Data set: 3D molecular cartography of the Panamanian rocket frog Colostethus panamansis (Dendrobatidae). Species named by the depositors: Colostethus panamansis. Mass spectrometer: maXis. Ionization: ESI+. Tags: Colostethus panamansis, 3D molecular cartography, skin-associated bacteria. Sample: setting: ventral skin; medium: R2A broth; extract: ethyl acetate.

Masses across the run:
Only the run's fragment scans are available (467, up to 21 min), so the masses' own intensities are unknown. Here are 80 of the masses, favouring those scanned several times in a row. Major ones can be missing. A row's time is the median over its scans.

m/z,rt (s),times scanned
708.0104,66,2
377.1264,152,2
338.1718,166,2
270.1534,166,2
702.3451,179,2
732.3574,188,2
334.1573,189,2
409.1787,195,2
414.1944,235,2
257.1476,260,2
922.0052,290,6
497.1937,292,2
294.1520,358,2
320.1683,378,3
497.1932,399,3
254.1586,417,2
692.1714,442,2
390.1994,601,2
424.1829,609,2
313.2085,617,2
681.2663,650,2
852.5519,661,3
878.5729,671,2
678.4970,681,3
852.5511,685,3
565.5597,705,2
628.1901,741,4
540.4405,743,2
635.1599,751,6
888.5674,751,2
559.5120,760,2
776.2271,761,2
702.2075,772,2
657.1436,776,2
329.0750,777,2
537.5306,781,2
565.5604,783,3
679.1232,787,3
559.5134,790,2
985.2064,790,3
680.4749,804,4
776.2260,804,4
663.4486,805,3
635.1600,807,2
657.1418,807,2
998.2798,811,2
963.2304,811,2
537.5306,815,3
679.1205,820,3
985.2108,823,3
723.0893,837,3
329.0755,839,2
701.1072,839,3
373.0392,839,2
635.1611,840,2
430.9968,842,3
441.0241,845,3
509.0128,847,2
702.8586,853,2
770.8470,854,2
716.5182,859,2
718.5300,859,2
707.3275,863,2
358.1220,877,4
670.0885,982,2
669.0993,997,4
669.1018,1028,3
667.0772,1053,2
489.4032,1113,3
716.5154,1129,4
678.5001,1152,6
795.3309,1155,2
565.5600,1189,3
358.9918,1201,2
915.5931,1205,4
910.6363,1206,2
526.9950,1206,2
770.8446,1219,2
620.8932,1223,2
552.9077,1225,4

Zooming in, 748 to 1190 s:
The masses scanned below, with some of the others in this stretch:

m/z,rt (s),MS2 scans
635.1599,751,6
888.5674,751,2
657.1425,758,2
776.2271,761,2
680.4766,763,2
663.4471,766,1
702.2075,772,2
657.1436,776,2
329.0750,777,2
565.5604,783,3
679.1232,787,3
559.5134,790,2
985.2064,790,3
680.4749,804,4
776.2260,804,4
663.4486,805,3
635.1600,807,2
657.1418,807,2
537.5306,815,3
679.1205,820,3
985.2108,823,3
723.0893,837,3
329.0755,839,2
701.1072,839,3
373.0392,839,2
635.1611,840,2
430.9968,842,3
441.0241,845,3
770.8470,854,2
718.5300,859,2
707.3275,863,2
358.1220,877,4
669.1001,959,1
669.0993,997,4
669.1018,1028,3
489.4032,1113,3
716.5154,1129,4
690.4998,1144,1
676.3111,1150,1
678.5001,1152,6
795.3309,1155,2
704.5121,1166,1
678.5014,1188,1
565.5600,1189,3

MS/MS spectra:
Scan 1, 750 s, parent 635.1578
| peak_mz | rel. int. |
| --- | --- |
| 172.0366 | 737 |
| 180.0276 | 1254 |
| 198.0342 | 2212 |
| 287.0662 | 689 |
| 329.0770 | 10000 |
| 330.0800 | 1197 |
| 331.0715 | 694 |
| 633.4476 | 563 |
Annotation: Candidate ion formulas, none certain: C24H31N2O18+, score 0.12. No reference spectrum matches.

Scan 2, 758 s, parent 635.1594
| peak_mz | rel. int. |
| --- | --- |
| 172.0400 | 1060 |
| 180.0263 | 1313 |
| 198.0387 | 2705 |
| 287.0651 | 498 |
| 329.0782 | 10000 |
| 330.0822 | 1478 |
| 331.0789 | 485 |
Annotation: Candidate ion formulas, none certain: C24H31N2O18+, score 0.10. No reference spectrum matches.

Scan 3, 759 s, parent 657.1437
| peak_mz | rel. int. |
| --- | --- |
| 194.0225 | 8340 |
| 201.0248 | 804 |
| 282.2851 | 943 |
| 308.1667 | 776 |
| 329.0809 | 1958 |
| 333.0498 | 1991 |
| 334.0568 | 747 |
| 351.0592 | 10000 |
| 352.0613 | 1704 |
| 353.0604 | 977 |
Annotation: Candidate ion formulas, none certain: C24H34O19P+, score 0.15. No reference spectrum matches.

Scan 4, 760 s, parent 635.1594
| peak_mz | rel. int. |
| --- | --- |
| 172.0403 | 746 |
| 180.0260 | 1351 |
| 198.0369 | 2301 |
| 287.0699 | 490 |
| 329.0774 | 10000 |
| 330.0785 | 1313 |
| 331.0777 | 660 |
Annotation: Candidate ion formulas, none certain: C24H31N2O18+, score 0.08. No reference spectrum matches.

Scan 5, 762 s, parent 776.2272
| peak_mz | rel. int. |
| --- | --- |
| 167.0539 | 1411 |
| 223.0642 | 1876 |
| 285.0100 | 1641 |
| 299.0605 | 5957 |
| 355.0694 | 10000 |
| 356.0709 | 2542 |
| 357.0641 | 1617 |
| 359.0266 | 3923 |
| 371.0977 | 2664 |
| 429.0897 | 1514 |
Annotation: Likely siloxane background ion. Estimated probability 0.95.

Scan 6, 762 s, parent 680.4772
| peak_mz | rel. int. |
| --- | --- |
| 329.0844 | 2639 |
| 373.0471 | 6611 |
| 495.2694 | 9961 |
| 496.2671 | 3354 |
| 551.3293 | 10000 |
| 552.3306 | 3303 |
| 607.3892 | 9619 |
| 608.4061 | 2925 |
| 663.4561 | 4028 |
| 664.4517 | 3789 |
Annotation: Best ion formula, uncertain: C42H67NO4P+. A better scan would help confirm this. Estimated probability 0.79.
Fragment ions:
- 495.2694 = C30H40O4P+
- 496.2671 = C29H39NO4P+
- 551.3293 = C34H48O4P+
- 607.3892 = C38H56O4P+ loss of C4H11N
- 663.4561 = C42H64O4P+ loss of NH3
- 664.4517 = C41H63NO4P+ loss of CH4

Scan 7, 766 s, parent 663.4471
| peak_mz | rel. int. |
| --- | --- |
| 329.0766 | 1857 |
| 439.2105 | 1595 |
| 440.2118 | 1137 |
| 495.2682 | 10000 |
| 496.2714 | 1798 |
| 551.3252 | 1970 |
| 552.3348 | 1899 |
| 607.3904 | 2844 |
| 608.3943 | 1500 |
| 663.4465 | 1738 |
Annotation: Tentatively Tris(2,4-di-tert-butylphenyl)phosphate, CC(C)(C)c1ccc(OP(=O)(Oc2ccc(C(C)(C)C)cc2C(C)(C)C)Oc2ccc(C(C)(C)C)cc2C(C)(C)C)c(C(C)(C)C)c1 or a related isomer (C42H63O4P, [M+H]+). A better scan would help confirm this. Estimated probability 0.50.
Fragment ions:
- 495.2682 = C30H40O4P+
- 551.3252 = C34H48O4P+
- 607.3904 = C38H56O4P+ loss of C4H8
- 663.4465 = C42H64O4P+ (precursor)
Structure candidates for C42H63O4P [M+H]+, most likely first:
- Tris(2,4-di-tert-butylphenyl)phosphate, CC(C)(C)c1ccc(OP(=O)(Oc2ccc(C(C)(C)C)cc2C(C)(C)C)Oc2ccc(C(C)(C)C)cc2C(C)(C)C)c(C(C)(C)C)c1 (35%)
- tris(2,6-ditert-butylphenyl) phosphate, CC(C)(C)c1cccc(C(C)(C)C)c1OP(=O)(Oc1c(C(C)(C)C)cccc1C(C)(C)C)Oc1c(C(C)(C)C)cccc1C(C)(C)C (5%)
- other (60%)

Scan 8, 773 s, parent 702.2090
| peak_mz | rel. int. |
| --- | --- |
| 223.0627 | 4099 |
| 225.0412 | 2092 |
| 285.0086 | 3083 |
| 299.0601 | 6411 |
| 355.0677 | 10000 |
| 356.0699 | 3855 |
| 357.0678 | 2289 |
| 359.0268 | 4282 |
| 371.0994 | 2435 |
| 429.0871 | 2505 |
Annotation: Likely siloxane background ion. Estimated probability 0.95.

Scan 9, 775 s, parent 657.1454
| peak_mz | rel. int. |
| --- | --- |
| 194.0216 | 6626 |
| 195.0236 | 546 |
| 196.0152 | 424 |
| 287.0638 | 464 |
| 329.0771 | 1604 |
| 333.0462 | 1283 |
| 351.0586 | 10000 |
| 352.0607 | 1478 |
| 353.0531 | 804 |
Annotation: Candidate ion formulas, none certain: C29H30NaO16+, score 0.09. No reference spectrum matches.

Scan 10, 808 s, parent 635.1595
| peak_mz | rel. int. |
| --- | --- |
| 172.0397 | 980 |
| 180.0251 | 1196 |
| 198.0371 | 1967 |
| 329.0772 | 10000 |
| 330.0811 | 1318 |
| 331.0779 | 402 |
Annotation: Candidate ion formulas, none certain: C24H31N2O18+, score 0.09. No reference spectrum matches.

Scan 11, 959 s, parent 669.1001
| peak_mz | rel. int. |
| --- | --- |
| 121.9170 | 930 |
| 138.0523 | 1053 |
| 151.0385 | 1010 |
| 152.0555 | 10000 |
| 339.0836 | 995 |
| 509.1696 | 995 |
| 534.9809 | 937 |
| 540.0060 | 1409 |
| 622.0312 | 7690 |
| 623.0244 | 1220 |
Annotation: No formula scored well. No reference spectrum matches.

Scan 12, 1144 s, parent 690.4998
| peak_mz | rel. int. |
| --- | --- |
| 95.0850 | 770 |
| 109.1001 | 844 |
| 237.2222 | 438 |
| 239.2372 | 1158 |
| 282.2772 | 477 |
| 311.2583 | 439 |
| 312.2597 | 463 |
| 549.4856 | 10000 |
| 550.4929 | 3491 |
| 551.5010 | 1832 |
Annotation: Ion C37H73NO8P+, likely [M+H]+ of C37H72NO8P; structure open. Estimated probability 0.94.
Fragment ions:
- 95.0850 = C7H11+
- 109.1001 = C8H13+
- 237.2222 = C16H29O+
- 239.2372 = C16H31O+
- 282.2772 = C18H36NO+
- 311.2583 = C19H35O3+
- 549.4856 = C35H65O4+
- 550.4929 = C31H69NO4P+

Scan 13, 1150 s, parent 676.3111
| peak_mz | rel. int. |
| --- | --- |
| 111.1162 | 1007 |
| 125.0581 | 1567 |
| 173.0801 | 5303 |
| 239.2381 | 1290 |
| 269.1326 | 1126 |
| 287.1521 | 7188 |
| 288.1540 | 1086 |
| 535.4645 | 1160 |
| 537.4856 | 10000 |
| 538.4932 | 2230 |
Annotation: Fragments with one fitting formula: 111.1162 C8H15+. No formula scored well. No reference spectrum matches.

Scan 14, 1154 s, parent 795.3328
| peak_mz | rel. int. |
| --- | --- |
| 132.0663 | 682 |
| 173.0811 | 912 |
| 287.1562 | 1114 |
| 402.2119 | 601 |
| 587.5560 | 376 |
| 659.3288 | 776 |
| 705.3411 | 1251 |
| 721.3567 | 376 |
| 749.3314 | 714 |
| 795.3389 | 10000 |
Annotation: Mass differences fit CH2O2 to 749.3314. No formula scored well. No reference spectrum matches.

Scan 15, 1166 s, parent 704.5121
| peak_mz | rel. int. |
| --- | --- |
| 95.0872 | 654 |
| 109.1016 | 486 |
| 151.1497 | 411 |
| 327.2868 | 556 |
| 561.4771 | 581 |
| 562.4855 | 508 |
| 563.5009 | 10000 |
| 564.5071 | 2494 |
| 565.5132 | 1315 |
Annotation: Fragments with one fitting formula: 95.0872 C7H11+. Candidate ion formulas, none certain: C41H70NO8+, score 0.14. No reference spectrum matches.

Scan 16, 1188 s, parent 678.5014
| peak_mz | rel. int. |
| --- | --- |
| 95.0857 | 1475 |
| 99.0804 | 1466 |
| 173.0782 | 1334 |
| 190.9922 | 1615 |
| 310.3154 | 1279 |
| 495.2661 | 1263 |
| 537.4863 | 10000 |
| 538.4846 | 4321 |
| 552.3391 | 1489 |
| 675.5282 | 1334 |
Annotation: Ion C36H73NO8P+, likely [M+H]+ of C36H72NO8P; structure open. Estimated probability 0.75.
Fragment ions:
- 95.0857 = C7H11+
- 99.0804 = C6H11O+
- 537.4863 = C34H65O4+
- 538.4846 = C33H64NO4+

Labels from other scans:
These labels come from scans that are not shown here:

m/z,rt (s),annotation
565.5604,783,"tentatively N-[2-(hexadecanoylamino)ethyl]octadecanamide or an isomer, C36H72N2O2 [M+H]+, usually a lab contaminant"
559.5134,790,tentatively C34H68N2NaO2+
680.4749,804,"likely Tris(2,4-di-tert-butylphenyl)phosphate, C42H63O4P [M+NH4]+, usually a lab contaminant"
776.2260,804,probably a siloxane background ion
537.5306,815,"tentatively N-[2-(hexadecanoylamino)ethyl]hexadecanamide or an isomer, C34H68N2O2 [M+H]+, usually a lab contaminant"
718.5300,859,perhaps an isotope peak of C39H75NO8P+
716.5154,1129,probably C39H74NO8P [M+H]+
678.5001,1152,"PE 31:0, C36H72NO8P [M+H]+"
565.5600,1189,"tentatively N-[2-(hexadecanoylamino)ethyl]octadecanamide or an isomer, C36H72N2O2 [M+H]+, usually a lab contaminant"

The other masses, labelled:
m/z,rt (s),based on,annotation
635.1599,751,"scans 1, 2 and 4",not assigned
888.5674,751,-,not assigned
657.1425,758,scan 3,not assigned
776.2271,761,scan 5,probably a siloxane background ion
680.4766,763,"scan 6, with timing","probably [M+NH4]+ of the molecule that gives 663.4471 (tentatively Tris(2,4-di-tert-butylphenyl)phosphate or an isomer), usually a lab contaminant"
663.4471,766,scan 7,"tentatively Tris(2,4-di-tert-butylphenyl)phosphate or an isomer, C42H63O4P [M+H]+, usually a lab contaminant"
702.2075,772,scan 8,probably a siloxane background ion
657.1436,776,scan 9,not assigned
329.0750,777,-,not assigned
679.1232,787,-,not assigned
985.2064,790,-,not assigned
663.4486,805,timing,"probably [M+H]+ of the molecule that gives 680.4749 (likely Tris(2,4-di-tert-butylphenyl)phosphate), usually a lab contaminant"
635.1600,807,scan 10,not assigned
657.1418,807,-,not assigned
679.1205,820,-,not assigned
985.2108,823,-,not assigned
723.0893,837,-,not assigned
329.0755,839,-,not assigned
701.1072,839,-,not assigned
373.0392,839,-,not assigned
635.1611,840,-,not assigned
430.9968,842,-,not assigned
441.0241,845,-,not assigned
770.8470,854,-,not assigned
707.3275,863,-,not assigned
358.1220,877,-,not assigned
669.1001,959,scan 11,not assigned
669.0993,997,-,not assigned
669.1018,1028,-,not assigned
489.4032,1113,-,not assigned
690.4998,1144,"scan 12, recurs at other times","probably C37H72NO8P [M+H]+ (perhaps background, or a peak's tail)"
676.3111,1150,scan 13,not assigned
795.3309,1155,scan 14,not assigned
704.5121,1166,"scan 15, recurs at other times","not assigned (perhaps background, or a peak's tail)"
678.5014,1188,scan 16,probably C36H72NO8P [M+H]+

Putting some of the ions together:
- At 766 s, 2 masses probably come from one molecule, tentatively Tris(2,4-di-tert-butylphenyl)phosphate or an isomer (C42H63O4P), usually a lab contaminant: 663.4471 [M+H]+ and 680.4766 [M+NH4]+.
- At 804 s, 2 masses probably come from one molecule, likely Tris(2,4-di-tert-butylphenyl)phosphate (C42H63O4P), usually a lab contaminant: 680.4749 [M+NH4]+ and 663.4486 [M+H]+.